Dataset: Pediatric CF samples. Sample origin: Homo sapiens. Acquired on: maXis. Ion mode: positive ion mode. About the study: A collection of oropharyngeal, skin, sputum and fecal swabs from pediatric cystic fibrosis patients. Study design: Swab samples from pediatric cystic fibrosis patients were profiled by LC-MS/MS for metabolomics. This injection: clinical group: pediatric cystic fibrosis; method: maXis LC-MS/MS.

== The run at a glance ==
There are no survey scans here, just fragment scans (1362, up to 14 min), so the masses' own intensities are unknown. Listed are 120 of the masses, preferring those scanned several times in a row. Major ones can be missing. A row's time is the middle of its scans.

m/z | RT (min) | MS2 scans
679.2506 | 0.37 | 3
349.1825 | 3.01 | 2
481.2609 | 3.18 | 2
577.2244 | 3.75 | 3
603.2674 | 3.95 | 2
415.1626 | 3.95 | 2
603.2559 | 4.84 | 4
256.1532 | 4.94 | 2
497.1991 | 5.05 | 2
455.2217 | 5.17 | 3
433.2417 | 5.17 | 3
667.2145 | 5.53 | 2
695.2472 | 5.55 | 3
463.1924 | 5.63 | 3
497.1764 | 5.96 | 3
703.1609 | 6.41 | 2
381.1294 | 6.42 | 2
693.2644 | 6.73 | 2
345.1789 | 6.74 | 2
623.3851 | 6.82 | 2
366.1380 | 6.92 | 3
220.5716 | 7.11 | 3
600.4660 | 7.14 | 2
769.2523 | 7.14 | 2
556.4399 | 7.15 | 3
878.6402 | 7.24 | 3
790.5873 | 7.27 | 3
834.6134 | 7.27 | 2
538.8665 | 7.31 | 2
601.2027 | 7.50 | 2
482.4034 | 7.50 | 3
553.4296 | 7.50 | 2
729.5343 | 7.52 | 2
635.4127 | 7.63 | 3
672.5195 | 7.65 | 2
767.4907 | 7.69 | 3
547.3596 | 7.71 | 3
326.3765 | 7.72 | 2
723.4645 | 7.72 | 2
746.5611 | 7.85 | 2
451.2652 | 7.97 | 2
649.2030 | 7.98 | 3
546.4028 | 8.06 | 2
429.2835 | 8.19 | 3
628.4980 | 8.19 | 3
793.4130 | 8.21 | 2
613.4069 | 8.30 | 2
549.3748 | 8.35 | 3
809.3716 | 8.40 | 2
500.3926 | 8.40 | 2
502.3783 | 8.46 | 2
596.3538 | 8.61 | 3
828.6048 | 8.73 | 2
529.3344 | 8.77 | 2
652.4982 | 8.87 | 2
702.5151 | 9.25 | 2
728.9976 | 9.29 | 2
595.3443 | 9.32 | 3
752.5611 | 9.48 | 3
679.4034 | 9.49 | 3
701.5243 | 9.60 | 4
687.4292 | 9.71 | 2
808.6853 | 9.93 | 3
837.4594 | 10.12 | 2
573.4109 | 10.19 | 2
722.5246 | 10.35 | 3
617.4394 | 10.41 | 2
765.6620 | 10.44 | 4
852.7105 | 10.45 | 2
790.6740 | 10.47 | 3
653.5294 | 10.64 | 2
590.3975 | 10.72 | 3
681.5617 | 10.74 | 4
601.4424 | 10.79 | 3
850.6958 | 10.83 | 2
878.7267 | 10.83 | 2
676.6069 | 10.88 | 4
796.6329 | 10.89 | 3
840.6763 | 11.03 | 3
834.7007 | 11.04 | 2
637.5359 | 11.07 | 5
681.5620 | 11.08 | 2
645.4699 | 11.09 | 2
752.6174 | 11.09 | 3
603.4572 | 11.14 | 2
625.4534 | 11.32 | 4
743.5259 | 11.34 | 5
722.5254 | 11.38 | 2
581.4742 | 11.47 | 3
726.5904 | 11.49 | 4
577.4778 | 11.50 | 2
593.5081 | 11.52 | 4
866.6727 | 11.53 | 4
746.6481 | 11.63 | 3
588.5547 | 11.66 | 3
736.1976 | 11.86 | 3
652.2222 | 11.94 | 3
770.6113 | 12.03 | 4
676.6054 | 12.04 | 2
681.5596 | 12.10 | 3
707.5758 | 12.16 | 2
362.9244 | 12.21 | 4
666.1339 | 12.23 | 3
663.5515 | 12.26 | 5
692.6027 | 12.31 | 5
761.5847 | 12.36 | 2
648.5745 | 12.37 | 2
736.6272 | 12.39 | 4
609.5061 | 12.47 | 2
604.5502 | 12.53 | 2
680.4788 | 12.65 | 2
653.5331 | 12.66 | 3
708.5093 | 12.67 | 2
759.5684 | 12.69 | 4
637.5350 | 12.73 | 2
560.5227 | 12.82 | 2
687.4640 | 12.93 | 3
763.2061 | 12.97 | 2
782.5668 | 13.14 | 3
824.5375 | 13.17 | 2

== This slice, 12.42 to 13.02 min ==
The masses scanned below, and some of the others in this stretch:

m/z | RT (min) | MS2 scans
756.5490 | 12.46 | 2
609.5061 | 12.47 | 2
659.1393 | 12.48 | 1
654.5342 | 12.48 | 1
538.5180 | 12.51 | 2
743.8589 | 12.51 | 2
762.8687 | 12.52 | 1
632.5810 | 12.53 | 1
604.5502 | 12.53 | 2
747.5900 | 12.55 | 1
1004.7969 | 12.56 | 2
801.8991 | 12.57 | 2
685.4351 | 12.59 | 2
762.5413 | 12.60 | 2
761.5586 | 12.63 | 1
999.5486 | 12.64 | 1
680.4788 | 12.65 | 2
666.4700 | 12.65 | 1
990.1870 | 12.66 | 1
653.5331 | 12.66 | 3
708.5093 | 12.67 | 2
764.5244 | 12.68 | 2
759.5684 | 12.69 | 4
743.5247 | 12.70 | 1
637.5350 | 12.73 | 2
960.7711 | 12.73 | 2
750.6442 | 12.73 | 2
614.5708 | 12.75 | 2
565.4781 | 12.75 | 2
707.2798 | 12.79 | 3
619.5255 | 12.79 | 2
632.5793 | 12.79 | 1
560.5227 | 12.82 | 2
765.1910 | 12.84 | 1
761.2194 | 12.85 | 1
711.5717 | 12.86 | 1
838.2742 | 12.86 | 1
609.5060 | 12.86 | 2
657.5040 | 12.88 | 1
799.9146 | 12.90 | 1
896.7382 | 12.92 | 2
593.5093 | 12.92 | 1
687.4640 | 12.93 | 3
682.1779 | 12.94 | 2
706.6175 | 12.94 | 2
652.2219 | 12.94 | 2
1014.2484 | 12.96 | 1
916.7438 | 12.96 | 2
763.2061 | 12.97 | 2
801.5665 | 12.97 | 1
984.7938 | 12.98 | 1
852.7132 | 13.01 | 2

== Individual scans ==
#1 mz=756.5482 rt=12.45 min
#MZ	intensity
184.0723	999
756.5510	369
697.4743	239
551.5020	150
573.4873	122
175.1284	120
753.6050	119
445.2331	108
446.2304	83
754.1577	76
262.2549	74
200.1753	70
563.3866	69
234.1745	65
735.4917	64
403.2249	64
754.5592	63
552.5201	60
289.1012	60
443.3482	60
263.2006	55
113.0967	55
Losses from the precursor: C3H9N to 697.4743. Tentatively the lipid PC 34:3 (C42H78NO8P, [M+H]+). This scan alone may not settle the call. Confidence 0.69.

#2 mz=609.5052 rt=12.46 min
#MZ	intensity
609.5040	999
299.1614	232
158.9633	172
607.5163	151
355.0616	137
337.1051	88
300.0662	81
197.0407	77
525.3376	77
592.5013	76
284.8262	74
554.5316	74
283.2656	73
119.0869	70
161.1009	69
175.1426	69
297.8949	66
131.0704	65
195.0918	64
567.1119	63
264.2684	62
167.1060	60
Ion formula probably C37H69O6+. This scan alone may not settle the call.

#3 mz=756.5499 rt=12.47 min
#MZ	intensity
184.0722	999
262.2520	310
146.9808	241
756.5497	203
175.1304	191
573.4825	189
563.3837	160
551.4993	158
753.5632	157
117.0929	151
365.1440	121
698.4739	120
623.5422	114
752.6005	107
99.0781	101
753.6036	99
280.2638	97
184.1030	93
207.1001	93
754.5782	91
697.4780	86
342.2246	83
Fragments: 262.2520 C18H32N+, 184.0722 C5H15NO4P+. C42H79NO8P+; most likely C42H78NO8P as [M+H]+. No structure assigned. Confidence 0.74.

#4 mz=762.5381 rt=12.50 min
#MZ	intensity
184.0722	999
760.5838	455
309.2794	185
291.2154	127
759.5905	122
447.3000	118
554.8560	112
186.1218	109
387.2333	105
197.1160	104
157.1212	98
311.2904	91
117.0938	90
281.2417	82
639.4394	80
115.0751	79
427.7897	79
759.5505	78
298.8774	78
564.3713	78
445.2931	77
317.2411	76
Fragments: 639.4394 C36H64O7P+, 447.3000 C27H44O3P+, 309.2794 C20H37O2+, 197.1160 C11H17O3+, 184.0722 C5H15NO4P+, 157.1212 C9H17O2+. Lipid: PC O-36:7 (C44H76NO7P, [M+H]+).

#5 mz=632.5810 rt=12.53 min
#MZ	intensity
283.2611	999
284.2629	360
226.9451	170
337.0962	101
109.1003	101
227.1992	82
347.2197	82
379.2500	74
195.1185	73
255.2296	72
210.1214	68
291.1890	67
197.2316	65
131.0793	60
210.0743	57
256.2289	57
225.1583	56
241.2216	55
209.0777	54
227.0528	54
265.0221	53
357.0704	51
Tentatively CCCCCCCCCCCCCCCC(=O)OCCOCCOCCOCCOCCCCCCCCCCCCC or a related isomer (C37H74O6, [M+NH4]+). Confidence 0.51. Class: Fatty Acyls. This scan alone may not settle the call.
Chance of each structure for C37H74O6 [M+NH4]+:
  CCCCCCCCCCCCCCCC(=O)OCCOCCOCCOCCOCCCCCCCCCCCCC (0.36)
  something else (0.64)

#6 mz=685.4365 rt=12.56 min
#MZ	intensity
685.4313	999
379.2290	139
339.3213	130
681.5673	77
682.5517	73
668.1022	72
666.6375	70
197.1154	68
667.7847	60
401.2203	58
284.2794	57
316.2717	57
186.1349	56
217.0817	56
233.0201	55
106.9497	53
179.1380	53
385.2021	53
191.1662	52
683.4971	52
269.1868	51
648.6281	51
Ion formula probably C42H63NaO4P+. Another ion of the same compound would help confirm this.

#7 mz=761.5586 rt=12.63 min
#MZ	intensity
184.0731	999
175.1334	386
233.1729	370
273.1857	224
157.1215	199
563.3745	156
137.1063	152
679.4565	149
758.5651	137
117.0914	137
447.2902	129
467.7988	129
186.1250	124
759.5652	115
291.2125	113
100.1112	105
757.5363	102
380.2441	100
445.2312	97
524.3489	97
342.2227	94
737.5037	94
Small ions: 137.1063 C8H13N2+, 117.0914 C6H13O2+, 100.1112 C6H14N+. Formula: undetermined. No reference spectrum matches.

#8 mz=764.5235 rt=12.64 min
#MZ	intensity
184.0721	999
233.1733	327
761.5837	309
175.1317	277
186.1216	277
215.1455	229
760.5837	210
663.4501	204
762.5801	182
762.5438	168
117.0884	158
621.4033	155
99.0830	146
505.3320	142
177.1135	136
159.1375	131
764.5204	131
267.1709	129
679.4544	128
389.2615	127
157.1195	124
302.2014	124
Precursor ion composition C43H75NO8P+; no structure assigned.

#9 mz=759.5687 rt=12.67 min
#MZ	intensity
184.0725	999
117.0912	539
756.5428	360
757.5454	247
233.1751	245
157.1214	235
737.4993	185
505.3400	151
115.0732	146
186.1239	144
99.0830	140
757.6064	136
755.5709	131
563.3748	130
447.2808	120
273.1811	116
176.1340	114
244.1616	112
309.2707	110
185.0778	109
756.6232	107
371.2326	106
Ion formula probably C42H81NO8P+. The selected precursor is its M+1 isotope peak.

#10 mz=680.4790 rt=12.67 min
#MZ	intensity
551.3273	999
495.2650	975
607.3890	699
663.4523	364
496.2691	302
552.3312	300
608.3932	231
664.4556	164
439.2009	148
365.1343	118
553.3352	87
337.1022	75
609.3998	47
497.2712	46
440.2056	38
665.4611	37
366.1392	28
Losses from the precursor: NH3 to 663.4523. Peaks explained: 663.4523 C42H64O4P+, 607.3890 C38H56O4P+, 551.3273 C34H48O4P+, 495.2650 C30H40O4P+, 439.2009 C26H32O4P+. Likely Tris(2,4-di-tert-butylphenyl)phosphate, CC(C)(C)c1ccc(OP(=O)(Oc2ccc(C(C)(C)C)cc2C(C)(C)C)Oc2ccc(C(C)(C)C)cc2C(C)(C)C)c(C(C)(C)C)c1 (C42H63O4P, [M+NH4]+). Confidence 0.80. Class: Organic phosphoric acids and derivatives.
Chance of each structure for C42H63O4P [M+NH4]+:
  Tris(2,4-di-tert-butylphenyl)phosphate, CC(C)(C)c1ccc(OP(=O)(Oc2ccc(C(C)(C)C)cc2C(C)(C)C)Oc2ccc(C(C)(C)C)cc2C(C)(C)C)c(C(C)(C)C)c1 (0.80)
  something else (0.20)

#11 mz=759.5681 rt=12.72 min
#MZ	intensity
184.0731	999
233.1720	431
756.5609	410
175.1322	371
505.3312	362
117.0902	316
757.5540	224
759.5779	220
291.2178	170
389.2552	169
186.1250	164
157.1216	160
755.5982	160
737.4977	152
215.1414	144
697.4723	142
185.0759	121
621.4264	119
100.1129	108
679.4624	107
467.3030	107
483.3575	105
Tentatively the lipid PC 34:2 (C42H80NO8P, [M+H]+). The selected precursor is its M+1 isotope peak. Confidence 0.59.

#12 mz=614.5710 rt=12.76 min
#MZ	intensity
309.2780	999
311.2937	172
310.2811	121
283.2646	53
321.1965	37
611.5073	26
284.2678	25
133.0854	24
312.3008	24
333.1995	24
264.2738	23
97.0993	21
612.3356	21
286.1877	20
Peaks explained: 311.2937 C20H39O2+, 309.2780 C20H37O2+. C37H76NO5+; most likely C37H72O5 as [M+NH4]+. No structure assigned. Confidence 0.80.

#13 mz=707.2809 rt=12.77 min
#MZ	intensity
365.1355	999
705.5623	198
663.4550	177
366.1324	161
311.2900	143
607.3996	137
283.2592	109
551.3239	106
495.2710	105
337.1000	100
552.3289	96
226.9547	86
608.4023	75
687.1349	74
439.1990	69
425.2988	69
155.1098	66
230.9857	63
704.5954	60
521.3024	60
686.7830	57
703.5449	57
Ion formula probably C40H44NaO10+.

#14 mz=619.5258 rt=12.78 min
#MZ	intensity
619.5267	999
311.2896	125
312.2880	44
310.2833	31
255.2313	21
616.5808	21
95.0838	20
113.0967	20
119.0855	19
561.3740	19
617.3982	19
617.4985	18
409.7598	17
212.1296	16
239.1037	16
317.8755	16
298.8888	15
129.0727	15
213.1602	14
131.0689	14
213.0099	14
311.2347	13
Appears at about the same time as scan 12, and the two masses fit one molecule, C37H72O5, as [M+NH4]+ there and [M+Na]+ here. Going by this scan only: Ion formula probably C39H71O5+. This scan alone may not settle the call.

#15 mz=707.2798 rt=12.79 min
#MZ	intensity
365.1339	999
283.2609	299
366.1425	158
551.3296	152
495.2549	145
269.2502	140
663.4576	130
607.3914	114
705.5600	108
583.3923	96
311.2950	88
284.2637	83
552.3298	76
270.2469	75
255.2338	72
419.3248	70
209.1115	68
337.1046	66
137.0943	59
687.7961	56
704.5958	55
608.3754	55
Assigned product ions: 365.1339 C20H22NaO5+, 137.0943 C7H14NaO+. Ion formula probably C40H44NaO10+. Confidence 0.68.

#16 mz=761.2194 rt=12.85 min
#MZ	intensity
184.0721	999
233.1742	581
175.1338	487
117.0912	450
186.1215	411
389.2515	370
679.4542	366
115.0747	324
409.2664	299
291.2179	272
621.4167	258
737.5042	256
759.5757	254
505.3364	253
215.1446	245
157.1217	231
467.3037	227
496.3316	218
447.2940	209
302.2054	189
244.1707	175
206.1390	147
Small ions: 117.0912 C6H13O2+. Formula: undetermined. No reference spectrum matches.

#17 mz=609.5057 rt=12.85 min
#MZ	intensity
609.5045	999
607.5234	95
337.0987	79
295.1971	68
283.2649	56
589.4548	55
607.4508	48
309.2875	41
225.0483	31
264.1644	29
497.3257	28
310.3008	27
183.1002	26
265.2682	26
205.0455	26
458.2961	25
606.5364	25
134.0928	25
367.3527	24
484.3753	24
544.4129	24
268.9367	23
Ion formula probably C37H69O6+. This scan alone may not settle the call.

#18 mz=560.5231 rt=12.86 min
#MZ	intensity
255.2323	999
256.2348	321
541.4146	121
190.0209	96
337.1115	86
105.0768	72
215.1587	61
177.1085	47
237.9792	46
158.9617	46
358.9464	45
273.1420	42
C33H70NO5+; most likely C33H66O5 as [M+NH4]+. No structure assigned. This scan alone may not settle the call. Confidence 0.75.

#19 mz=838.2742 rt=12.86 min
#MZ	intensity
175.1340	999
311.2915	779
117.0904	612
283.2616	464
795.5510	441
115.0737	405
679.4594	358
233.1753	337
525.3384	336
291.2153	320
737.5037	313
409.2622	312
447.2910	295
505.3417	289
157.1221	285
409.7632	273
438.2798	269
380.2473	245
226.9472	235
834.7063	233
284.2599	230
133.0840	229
Small ions: 157.1221 C9H17O2+. Formula: undetermined. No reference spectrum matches.

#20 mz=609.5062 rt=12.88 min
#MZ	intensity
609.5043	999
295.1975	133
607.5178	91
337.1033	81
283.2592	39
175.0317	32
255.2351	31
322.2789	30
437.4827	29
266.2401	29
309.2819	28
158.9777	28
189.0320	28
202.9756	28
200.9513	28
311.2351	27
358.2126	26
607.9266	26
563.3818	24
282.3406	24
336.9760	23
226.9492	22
Ion formula probably C37H69O6+. This scan alone may not settle the call.

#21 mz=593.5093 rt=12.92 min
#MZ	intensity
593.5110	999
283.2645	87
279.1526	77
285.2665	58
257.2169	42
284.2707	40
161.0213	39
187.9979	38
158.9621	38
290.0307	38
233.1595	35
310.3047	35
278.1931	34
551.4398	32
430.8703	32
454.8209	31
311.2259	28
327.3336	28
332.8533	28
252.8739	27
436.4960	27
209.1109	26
Ion formula probably C35H70NaO5+. Another ion of the same compound would help confirm this.

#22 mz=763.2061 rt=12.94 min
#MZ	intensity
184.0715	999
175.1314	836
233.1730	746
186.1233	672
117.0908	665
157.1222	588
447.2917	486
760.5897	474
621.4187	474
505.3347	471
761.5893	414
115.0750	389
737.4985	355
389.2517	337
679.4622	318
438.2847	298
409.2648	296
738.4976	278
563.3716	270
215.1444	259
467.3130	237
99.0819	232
Small ions: 157.1222 C9H17O2+, 117.0908 C6H13O2+, 115.0750 C6H11O2+. Formula: undetermined. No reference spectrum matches.

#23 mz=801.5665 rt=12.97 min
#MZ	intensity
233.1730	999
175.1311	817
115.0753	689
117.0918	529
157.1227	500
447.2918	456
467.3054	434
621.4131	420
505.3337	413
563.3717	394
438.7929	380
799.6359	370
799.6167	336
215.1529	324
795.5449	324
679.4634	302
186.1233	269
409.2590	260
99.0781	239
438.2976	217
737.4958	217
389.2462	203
Small ions: 157.1227 C9H17O2+, 115.0753 C6H11O2+. Formula: undetermined. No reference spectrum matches.

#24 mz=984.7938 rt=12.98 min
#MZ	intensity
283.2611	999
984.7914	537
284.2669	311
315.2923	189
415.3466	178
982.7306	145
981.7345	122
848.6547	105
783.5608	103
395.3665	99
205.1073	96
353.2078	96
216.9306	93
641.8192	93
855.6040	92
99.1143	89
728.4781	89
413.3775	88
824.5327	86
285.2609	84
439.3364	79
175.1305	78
Formula: undetermined. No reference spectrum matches.

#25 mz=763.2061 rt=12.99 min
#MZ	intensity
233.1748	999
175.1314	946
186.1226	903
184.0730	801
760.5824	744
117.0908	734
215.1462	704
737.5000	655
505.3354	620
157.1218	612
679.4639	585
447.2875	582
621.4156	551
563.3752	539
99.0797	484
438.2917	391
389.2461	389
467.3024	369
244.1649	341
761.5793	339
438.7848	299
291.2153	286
Small ions: 157.1218 C9H17O2+, 117.0908 C6H13O2+. Formula: undetermined. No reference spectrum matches.

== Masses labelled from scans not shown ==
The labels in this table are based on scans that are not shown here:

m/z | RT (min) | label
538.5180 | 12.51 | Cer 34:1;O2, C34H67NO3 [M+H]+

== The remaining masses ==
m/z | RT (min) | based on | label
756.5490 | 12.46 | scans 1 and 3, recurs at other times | tentatively PC 34:3, C42H78NO8P [M+H]+ (perhaps background, or a peak's tail)
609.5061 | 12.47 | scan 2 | tentatively C37H69O6+
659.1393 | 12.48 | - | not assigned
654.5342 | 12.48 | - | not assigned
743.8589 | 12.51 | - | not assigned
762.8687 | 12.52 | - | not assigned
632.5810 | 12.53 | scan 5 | tentatively CCCCCCCCCCCCCCCC(=O)OCCOCCOCCOCCOCCCCCCCCCCCCC or an isomer, C37H74O6 [M+NH4]+, usually a lab contaminant
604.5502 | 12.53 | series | likely a PEG-type polymer or detergent, one of a series with steps of C2H4O
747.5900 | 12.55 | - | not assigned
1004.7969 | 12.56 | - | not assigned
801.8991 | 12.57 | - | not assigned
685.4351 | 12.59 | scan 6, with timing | probably [M+Na]+ of the molecule that gives 680.4788 (likely Tris(2,4-di-tert-butylphenyl)phosphate), usually a lab contaminant
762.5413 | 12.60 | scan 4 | PC O-36:7, C44H76NO7P [M+H]+
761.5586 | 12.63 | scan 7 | not assigned
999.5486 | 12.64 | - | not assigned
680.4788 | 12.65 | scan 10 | likely Tris(2,4-di-tert-butylphenyl)phosphate, C42H63O4P [M+NH4]+, usually a lab contaminant
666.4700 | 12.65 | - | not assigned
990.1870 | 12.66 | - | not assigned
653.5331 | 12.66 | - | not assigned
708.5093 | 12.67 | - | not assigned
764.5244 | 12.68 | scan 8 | C43H75NO8P+
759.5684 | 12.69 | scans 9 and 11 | perhaps an isotope peak of C42H81NO8P+
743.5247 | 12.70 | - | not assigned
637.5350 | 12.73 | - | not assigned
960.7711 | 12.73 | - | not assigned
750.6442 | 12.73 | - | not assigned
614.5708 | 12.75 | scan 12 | probably C37H72O5 [M+NH4]+
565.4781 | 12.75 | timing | probably [M+Na]+ of the molecule that gives 560.5227 (C33H66O5), in a PEG-type series, so probably a contaminant
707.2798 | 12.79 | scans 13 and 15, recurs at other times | tentatively C40H44NaO10+ (perhaps background, or a peak's tail)
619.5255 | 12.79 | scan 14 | tentatively C39H71O5+
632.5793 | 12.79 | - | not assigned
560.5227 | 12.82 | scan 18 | probably C33H66O5 [M+NH4]+, in a PEG-type series, so probably a contaminant
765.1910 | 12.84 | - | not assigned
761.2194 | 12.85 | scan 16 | not assigned
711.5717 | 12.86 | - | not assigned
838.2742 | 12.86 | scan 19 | not assigned
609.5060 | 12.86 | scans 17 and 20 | tentatively C37H69O6+
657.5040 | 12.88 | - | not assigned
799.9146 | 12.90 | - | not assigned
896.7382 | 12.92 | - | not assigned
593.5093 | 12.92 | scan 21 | tentatively C35H70NaO5+
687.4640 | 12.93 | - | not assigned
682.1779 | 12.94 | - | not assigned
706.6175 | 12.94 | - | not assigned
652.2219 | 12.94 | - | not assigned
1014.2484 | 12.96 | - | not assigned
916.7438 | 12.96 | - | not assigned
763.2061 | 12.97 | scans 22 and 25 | not assigned
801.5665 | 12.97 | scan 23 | not assigned
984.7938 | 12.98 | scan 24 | not assigned
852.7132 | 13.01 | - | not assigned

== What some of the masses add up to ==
- At 12.65 min, 2 masses probably come from one molecule, likely Tris(2,4-di-tert-butylphenyl)phosphate (C42H63O4P), usually a lab contaminant: 680.4788 [M+NH4]+ and 685.4351 [M+Na]+.
- At 12.82 min, 2 masses probably come from one molecule, C33H66O5, in a PEG-type series, so probably a contaminant: 560.5227 [M+NH4]+ and 565.4781 [M+Na]+.